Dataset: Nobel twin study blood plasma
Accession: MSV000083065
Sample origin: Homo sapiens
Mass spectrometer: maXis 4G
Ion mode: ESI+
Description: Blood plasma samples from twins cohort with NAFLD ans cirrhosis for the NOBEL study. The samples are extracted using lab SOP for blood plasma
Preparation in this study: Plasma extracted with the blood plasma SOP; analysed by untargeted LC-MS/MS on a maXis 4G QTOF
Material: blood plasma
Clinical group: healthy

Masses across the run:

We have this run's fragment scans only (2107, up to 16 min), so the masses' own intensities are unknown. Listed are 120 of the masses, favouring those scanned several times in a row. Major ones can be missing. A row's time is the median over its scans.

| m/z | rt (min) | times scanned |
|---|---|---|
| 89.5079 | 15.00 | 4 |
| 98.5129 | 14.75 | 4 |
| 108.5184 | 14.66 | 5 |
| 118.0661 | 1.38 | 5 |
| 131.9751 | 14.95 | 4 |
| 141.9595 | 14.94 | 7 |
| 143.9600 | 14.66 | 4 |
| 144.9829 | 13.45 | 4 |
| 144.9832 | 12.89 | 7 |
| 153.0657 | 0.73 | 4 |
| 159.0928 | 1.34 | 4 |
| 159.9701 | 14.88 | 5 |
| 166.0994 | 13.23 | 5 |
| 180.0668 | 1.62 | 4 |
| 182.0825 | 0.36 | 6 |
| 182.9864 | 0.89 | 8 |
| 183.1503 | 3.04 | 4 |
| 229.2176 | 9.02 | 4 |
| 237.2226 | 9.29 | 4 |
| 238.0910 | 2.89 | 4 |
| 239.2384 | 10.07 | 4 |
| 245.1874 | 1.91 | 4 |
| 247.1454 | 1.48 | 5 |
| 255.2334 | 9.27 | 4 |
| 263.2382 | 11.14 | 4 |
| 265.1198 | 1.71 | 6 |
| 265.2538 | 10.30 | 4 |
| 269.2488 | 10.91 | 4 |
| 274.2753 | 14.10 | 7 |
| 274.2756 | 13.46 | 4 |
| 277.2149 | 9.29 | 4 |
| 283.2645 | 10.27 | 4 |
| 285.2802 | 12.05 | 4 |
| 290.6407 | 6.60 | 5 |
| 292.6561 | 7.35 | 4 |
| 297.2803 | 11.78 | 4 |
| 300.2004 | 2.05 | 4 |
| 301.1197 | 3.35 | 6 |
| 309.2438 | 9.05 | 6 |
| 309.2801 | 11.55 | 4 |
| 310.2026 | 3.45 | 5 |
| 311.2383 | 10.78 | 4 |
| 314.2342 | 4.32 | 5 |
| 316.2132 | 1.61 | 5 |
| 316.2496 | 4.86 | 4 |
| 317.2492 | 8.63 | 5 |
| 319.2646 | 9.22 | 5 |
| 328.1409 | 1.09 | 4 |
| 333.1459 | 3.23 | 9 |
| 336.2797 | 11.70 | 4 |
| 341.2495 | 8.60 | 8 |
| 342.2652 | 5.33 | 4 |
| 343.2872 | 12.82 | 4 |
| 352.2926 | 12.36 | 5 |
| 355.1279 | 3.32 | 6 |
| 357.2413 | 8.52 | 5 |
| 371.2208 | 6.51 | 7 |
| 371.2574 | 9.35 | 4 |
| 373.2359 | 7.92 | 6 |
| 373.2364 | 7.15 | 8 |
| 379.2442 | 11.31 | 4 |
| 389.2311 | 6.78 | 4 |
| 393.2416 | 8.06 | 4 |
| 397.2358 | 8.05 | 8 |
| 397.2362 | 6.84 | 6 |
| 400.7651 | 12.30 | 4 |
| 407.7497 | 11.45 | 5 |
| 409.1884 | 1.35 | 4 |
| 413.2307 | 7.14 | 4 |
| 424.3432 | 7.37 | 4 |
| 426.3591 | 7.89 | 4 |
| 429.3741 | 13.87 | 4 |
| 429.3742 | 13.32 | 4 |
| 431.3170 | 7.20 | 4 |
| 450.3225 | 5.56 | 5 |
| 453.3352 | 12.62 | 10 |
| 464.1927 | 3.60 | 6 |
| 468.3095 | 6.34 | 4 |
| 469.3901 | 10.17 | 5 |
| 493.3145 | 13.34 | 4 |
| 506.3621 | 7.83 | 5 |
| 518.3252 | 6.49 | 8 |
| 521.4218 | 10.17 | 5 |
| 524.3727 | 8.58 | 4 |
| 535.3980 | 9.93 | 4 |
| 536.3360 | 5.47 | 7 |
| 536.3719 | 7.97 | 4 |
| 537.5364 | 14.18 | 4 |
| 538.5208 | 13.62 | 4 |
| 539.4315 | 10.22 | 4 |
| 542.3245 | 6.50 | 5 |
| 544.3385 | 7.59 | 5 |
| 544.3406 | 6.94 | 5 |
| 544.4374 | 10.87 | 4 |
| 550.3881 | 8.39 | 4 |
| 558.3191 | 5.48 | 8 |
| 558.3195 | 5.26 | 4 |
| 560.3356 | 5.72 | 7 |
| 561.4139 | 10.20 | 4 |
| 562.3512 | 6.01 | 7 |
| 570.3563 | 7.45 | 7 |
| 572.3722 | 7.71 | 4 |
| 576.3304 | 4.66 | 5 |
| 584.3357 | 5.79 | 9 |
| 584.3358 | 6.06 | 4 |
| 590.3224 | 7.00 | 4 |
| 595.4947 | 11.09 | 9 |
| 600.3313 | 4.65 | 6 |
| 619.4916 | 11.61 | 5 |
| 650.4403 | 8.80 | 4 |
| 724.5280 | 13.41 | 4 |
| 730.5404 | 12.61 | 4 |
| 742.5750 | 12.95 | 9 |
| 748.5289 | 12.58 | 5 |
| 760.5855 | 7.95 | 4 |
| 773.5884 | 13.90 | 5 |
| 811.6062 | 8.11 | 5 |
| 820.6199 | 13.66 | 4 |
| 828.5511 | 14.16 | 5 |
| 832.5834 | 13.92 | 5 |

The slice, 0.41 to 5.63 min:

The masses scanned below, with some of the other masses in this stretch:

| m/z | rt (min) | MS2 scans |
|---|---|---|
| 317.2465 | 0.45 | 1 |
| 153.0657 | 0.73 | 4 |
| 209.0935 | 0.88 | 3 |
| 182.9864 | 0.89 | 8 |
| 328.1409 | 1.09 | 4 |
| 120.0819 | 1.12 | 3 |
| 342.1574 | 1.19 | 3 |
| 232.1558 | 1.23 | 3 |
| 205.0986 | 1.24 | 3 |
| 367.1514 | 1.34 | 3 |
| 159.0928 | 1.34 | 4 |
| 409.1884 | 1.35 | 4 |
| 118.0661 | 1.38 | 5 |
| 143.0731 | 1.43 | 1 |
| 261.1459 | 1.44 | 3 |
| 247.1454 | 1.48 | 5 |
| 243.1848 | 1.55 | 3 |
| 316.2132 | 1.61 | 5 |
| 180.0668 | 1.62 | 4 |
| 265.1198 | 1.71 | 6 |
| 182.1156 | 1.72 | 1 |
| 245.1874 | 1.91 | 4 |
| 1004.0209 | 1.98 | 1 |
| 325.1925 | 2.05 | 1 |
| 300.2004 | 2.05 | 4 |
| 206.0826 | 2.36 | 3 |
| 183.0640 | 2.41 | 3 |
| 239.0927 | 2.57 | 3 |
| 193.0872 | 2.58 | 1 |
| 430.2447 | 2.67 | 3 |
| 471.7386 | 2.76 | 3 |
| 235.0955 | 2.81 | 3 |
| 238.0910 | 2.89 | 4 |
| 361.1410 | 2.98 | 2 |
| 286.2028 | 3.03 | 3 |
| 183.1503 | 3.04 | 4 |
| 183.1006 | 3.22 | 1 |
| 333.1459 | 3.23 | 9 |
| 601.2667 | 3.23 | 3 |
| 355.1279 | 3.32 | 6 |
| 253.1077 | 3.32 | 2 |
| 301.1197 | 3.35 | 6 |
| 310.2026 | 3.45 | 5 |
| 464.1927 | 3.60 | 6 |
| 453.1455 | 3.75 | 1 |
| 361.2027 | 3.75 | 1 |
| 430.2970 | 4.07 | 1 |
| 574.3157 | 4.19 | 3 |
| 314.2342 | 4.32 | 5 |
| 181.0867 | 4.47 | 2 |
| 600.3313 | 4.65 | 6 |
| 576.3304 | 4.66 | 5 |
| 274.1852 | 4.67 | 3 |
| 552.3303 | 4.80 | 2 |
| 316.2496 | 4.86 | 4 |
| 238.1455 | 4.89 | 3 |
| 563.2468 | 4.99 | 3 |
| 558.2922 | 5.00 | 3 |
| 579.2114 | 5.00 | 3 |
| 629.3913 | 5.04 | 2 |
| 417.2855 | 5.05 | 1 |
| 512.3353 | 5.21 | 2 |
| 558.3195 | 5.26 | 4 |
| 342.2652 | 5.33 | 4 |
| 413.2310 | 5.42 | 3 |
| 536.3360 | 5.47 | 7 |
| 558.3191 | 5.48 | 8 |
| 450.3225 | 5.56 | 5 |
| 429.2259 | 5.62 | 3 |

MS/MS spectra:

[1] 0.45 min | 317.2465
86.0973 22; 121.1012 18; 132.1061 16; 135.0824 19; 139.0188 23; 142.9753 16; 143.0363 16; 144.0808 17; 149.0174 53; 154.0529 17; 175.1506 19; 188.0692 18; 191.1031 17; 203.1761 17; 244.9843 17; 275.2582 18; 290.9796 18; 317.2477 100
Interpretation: Low-mass fragments fit 86.0973 C5H12N+.

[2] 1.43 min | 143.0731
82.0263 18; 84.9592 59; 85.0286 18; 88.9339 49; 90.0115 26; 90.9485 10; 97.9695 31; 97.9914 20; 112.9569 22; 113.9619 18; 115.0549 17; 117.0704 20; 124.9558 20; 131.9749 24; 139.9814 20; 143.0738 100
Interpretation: Low-mass fragments fit 115.0549 C9H7+.

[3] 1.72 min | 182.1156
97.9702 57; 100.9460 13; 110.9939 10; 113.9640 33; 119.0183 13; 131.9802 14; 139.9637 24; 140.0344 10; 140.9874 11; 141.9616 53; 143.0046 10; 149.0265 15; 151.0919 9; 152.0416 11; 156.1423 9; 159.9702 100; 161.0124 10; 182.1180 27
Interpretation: Ion formula probably C8H17NNaO2+. This ion alone may not settle the call. Some main peaks are unassigned, so the spectrum may be mixed.

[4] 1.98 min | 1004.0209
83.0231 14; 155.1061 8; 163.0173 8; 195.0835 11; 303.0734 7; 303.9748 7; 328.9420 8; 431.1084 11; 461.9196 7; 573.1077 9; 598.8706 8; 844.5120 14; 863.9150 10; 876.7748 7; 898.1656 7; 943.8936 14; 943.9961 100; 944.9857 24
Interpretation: Mass differences fit C2H4O2 to 943.9961. Low-mass fragments fit 83.0231 C3H3N2O+.

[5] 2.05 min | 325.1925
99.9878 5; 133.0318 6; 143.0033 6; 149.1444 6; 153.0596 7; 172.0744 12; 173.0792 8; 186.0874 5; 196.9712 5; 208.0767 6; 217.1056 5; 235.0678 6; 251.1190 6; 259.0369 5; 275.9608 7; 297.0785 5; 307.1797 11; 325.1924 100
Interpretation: Ion formula probably C20H25N2O2+.

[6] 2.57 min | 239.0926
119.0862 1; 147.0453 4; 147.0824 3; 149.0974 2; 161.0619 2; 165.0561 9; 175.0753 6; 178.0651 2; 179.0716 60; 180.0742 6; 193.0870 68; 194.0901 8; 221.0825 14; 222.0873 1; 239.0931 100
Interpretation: C12H15O5+; most likely C12H14O5 as [M+H]+. No structure assigned. (p = 0.79).
Peak assignments: 147.0453 = C9H7O2+ (loss of C3H8O3); 147.0824 = C10H11O+ (loss of C2H4O4); 165.0561 = C9H9O3+ (loss of C3H6O2); 175.0753 = C11H11O2+ (loss of CH2O2 + H2O); 179.0716 = C10H11O3+ (loss of C2H4O2); 193.0870 = C11H13O3+ (loss of CH2O2); 221.0825 = C12H13O4+ (loss of H2O); 239.0931 = C12H15O5+ (precursor)
Ranked candidates for C12H14O5 [M+H]+: 0.22 3-carboxy-4-methyl-5-propylene-2-furanpropanoic acid, CC=Cc1oc(CCC(=O)O)c(C(=O)O)c1C; 0.05 3,4-dimethyl-5-carboxyethyl-2-furanacrylic acid, Cc1c(C=CC(=O)O)oc(CCC(=O)O)c1C; 0.73 not listed

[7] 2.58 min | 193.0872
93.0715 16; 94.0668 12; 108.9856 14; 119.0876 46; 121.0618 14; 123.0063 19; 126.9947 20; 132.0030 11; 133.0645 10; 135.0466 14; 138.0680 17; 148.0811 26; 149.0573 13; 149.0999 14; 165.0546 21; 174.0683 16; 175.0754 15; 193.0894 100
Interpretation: Mass differences fit C2H2O3 to 119.0876. Low-mass fragments fit 93.0715 C7H9+.

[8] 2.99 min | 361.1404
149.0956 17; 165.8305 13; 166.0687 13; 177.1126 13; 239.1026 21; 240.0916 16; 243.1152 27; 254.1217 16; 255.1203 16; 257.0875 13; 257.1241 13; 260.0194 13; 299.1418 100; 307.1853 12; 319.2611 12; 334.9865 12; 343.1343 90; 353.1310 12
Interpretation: Ion formula probably C18H21N2O6+. This scan alone may not settle the call.

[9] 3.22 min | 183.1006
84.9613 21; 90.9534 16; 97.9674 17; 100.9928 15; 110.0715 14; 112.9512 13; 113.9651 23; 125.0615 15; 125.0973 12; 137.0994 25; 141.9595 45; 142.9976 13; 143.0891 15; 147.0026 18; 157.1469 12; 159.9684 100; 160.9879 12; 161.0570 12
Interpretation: Ion formula probably C10H15O3+. The call may need more than this one scan. Some main peaks are unassigned, so the spectrum may be mixed.

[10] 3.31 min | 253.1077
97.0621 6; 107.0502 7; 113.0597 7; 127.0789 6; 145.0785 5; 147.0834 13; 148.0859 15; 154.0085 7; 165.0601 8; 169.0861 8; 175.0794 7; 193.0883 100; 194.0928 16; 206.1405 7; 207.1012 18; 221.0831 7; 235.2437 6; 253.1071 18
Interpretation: The ion is C13H17O5+. (p = 0.98).
Peak assignments: 107.0502 = C7H7O+; 113.0597 = C6H9O2+; 169.0861 = C9H13O3+ (loss of C4H4O2); 193.0883 = C11H13O3+ (loss of C2H4O2); 207.1012 = C12H15O3+ (loss of CH2O2); 221.0831 = C12H13O4+ (loss of CH4O); 253.1071 = C13H17O5+ (precursor)

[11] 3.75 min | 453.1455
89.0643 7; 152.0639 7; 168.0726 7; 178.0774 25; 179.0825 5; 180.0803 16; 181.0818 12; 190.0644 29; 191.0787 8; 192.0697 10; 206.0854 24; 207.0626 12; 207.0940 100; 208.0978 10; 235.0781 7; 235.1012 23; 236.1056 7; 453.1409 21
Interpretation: C22H22ClN6O3+; most likely C22H21ClN6O3 as [M+H]+. No structure assigned. (p = 0.88).
Peak assignments: 190.0644 = C8H13ClNO2+; 207.0626 = C7H7N6O2+; 235.0781 = C16H11O2+
Ranked candidates for C22H21ClN6O3 [M+H]+: 0.09 CC(O)CCc1nc(Cl)c(C(=O)O)n1Cc1ccc(-c2ccccc2-c2nn[nH]n2)cc1 (in silico); 0.03 CCCC(O)c1nc(Cl)c(C(=O)O)n1Cc1ccc(-c2ccccc2-c2nn[nH]n2)cc1 (in silico); 0.88 not listed

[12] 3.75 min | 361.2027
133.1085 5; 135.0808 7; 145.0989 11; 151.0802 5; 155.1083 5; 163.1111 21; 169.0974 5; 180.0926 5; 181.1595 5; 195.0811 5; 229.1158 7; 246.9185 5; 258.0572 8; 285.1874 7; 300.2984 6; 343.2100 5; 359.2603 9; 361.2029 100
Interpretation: Ion formula probably C21H29O5+.

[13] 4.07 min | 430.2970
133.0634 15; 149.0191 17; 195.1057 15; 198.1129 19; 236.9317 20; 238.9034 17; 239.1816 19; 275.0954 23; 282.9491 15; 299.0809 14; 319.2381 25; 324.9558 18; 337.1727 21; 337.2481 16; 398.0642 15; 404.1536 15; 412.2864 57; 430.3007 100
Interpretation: Ion formula probably C26H40NO4+. Some main peaks are unassigned, so the spectrum may be mixed.

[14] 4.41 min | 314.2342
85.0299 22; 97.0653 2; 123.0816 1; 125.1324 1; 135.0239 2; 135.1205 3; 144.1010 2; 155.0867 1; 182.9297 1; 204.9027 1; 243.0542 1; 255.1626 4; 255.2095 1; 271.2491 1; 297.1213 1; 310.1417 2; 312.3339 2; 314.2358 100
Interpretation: The ion is C17H32NO4+. (p = 0.96). Likely class: Fatty Acyls.
Peak assignments: 85.0299 = C4H5O2+; 97.0653 = C6H9O+; 123.0816 = C8H11O+; 125.1324 = C9H17+; 155.0867 = C12H11+; 255.1626 = C14H23O4+ (loss of C3H9N); 314.2358 = C17H32NO4+ (precursor)

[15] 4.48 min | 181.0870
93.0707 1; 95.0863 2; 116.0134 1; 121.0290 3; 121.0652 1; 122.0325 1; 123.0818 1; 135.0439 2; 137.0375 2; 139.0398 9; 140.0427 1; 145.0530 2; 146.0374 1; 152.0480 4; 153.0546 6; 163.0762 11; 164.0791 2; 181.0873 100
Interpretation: C10H13O3+; most likely C10H12O3 as [M+H]+. No structure assigned. (p = 0.75).
Peak assignments: 93.0707 = C7H9+ (loss of C3H4O3); 95.0863 = C7H11+ (loss of C3H2O3); 121.0290 = C7H5O2+ (loss of C3H8O); 121.0652 = C8H9O+ (loss of C2H4O2); 123.0818 = C8H11O+ (loss of C2H2O2); 135.0439 = C8H7O2+ (loss of C2H6O); 139.0398 = C7H7O3+ (loss of C3H6); 153.0546 = C8H9O3+ (loss of C2H4); 163.0762 = C10H11O2+ (loss of H2O); 181.0873 = C10H13O3+ (precursor)
Ranked candidates for C10H12O3 [M+H]+: 0.07 1-(2,4-Dihydroxyphenyl)-1-butanone, CCCC(=O)c1ccc(O)cc1O; 0.05 4-hydroxy-6-[(E)-pent-1-enyl]pyran-2-one, CCCC=Cc1cc(O)cc(=O)o1; 0.88 not listed

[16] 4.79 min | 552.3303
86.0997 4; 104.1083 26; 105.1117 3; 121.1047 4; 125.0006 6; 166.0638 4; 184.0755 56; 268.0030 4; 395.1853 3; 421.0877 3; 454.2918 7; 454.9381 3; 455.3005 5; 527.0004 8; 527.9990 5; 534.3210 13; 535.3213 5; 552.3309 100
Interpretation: The ion is C26H51NO9P+. (p = 0.98).
Peak assignments: 104.1083 = C5H14NO+; 125.0006 = C2H6O4P+; 166.0638 = C5H13NO3P+; 395.1853 = C17H32O8P+; 454.2918 = C21H45NO7P+ (loss of C5H6O2); 534.3210 = C26H49NO8P+ (loss of H2O); 552.3309 = C26H51NO9P+ (precursor)

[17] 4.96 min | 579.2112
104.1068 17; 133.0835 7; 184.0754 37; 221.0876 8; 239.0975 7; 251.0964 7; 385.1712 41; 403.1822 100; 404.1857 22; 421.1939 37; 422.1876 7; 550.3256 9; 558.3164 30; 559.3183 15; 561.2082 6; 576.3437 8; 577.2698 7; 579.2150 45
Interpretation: Mass differences fit C6H8O6 to 403.1822. Low-mass fragments fit 104.1068 C5H14NO+.

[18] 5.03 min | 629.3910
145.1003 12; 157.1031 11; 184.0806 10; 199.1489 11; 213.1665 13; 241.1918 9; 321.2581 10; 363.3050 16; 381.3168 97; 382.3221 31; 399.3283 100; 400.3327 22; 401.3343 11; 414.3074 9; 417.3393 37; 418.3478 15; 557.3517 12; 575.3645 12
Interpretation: C33H57O11+; most likely C33H56O11 as [M+H]+. No structure assigned. (p = 0.90).
Peak assignments: 157.1031 = C12H13+; 199.1489 = C15H19+; 213.1665 = C16H21+; 321.2581 = C24H33+; 399.3283 = C27H43O2+; 417.3393 = C27H45O3+; 557.3517 = C33H49O7+; 575.3645 = C33H51O8+ (loss of 3 H2O)

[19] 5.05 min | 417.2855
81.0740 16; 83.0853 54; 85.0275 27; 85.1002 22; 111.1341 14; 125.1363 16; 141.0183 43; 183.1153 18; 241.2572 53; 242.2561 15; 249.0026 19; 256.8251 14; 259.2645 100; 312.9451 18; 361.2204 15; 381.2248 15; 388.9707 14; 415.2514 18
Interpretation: Ion formula probably C22H41O7+. Some main peaks are unassigned, so the spectrum may be mixed.

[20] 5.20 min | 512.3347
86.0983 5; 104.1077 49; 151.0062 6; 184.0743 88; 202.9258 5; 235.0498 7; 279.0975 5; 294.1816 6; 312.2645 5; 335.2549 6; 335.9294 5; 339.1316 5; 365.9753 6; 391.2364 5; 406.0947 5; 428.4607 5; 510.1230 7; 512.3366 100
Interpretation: The ion is C24H51NO8P+. (p = 0.92).
Peak assignments: 86.0983 = C5H12N+; 104.1077 = C5H14NO+; 184.0743 = C5H15NO4P+; 512.3366 = C24H51NO8P+ (precursor)

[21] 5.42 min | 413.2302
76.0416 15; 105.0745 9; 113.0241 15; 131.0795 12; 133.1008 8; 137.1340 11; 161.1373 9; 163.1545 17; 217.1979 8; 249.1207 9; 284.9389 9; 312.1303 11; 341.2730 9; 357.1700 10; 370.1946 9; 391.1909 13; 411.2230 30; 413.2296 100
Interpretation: Mass differences fit C4H8 to 357.1700. Low-mass fragments fit 137.1340 C10H17+, 113.0241 C5H5O3+.

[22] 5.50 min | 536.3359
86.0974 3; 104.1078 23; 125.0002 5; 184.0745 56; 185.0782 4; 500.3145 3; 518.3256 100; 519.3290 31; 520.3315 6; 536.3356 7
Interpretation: C26H51NO8P+; most likely C26H50NO8P as [M+H]+. No structure assigned. (p = 0.81).
Peak assignments: 104.1078 = C5H14NO+; 125.0002 = C2H6O4P+; 184.0745 = C5H15NO4P+; 518.3256 = C26H49NO7P+ (loss of H2O); 536.3356 = C26H51NO8P+ (precursor)

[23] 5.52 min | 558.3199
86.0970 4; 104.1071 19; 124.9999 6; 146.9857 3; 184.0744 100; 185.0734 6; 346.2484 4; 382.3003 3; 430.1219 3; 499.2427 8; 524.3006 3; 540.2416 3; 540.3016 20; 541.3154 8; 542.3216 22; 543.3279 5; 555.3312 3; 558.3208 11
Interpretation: Comes out with scan 22, and the two masses fit one molecule, C26H50NO8P, as [M+H]+ there and [M+Na]+ here. The ion is then C26H50NNaO8P+.
Peak assignments: 86.0970 = C5H12N+; 104.1071 = C5H14NO+; 346.2484 = C16H38NNaO3P+; 499.2427 = C23H41NaO8P+ (loss of C3H9N); 558.3208 = C26H50NNaO8P+ (precursor)

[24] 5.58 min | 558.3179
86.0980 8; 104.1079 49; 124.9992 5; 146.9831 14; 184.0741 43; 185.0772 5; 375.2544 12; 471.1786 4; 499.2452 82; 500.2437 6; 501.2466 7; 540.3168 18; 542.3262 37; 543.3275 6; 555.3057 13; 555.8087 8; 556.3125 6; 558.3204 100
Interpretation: Appears at about the same time as scan 22, and together they fit one molecule, C26H50NO8P, as [M+H]+ there and [M+Na]+ here. Probably PC 18:1, C26H50NO8P, as [M+Na]+. (p = 0.81).
Peak assignments: 86.0980 = C5H12N+; 104.1079 = C5H14NO+; 146.9831 = C2H5NaO4P+; 499.2452 = C23H41NaO8P+ (loss of C3H9N); 500.2437 = C22H40NNaO8P+ (loss of C4H10); 558.3204 = C26H50NNaO8P+ (precursor)

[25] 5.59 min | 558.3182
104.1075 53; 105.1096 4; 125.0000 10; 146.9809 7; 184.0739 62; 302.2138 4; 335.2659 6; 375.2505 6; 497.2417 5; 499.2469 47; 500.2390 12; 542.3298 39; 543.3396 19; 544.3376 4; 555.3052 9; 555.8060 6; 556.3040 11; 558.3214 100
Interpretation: Elutes with scan 22, and the two masses fit one molecule, C26H50NO8P, as [M+H]+ there and [M+Na]+ here. That would make the ion C26H50NNaO8P+.
Peak assignments: 104.1075 = C5H14NO+; 302.2138 = C19H28NO2+; 375.2505 = C21H36NaO4+; 499.2469 = C23H41NaO8P+ (loss of C3H9N); 500.2390 = C22H40NNaO8P+ (loss of C4H10); 558.3214 = C26H50NNaO8P+ (precursor)

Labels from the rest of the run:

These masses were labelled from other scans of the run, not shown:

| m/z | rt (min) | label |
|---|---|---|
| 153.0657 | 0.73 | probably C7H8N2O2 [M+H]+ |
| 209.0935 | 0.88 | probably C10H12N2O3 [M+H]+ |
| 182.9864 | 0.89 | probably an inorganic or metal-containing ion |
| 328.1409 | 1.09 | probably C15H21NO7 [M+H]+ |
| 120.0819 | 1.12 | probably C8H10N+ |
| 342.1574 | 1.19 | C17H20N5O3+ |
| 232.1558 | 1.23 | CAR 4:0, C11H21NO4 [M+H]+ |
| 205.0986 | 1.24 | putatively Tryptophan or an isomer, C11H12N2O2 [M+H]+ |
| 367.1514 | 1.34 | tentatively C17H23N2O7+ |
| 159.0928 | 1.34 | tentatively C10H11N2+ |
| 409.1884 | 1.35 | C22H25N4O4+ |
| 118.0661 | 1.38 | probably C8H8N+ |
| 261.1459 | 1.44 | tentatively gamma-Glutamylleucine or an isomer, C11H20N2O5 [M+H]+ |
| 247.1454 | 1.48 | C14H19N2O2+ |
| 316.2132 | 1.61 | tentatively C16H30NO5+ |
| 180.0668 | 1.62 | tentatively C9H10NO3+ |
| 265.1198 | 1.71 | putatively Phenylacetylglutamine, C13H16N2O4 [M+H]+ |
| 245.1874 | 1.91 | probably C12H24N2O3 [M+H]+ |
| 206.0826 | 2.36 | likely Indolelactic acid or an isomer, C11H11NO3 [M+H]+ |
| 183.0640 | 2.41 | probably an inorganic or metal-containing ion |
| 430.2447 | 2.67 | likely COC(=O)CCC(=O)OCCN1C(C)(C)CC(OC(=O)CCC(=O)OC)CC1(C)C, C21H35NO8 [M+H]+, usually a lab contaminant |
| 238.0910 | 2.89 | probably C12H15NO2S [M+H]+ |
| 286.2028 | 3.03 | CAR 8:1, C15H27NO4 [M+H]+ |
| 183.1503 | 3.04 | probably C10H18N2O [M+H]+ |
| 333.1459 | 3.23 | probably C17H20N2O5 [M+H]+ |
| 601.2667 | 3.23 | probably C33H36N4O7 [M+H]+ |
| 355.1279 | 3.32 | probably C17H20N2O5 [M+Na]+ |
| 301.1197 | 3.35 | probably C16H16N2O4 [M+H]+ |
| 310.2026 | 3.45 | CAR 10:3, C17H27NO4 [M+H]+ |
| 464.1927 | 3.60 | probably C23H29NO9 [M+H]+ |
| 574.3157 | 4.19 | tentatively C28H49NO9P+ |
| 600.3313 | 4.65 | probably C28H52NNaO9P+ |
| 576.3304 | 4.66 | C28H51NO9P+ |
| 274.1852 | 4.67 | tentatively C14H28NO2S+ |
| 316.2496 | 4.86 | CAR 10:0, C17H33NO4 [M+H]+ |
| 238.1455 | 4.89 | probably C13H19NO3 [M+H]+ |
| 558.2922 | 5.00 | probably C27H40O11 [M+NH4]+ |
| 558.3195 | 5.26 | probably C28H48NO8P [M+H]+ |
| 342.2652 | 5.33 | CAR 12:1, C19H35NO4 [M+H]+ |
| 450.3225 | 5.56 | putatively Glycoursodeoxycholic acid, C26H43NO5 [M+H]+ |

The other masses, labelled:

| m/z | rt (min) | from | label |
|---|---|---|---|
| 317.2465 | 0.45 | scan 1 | no label |
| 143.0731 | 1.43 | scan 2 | no label |
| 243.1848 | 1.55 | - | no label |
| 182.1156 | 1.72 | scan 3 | tentatively C8H17NNaO2+ (the spectrum may be mixed) |
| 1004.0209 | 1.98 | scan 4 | no label |
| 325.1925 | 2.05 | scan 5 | tentatively C20H25N2O2+ |
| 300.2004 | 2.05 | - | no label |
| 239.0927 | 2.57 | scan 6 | probably C12H14O5 [M+H]+ |
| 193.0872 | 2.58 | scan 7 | no label |
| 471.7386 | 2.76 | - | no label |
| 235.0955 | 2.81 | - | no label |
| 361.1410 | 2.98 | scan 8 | tentatively C18H21N2O6+ |
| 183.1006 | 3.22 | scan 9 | tentatively C10H15O3+ (the spectrum may be mixed) |
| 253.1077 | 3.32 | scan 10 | C13H17O5+ |
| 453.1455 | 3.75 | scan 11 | probably C22H21ClN6O3 [M+H]+ |
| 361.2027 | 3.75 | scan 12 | tentatively C21H29O5+ |
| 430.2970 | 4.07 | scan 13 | tentatively C26H40NO4+ (the spectrum may be mixed) |
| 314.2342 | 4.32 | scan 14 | C17H32NO4+ |
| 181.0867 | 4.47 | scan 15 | probably C10H12O3 [M+H]+ |
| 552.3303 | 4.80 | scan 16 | C26H51NO9P+ |
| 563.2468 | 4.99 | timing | probably [M+Na]+ of the molecule that gives 558.2922 (C27H40O11) |
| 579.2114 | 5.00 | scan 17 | no label |
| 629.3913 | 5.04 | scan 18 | probably C33H56O11 [M+H]+ |
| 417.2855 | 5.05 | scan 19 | tentatively C22H41O7+ (the spectrum may be mixed) |
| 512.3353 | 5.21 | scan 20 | C24H51NO8P+ |
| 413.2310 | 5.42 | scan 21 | no label |
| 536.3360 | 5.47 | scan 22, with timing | probably [M+H]+ of the molecule that gives 558.3191 (likely PC 18:1) |
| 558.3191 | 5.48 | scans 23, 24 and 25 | likely PC 18:1, C26H50NO8P [M+Na]+ |
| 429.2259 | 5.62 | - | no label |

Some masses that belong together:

- At 5.00 min, 2 masses probably come from one molecule, C27H40O11: 558.2922 [M+NH4]+ and 563.2468 [M+Na]+.
- At 5.48 min, 2 masses probably come from one molecule, likely PC 18:1 (C26H50NO8P): 558.3191 [M+Na]+ and 536.3360 [M+H]+.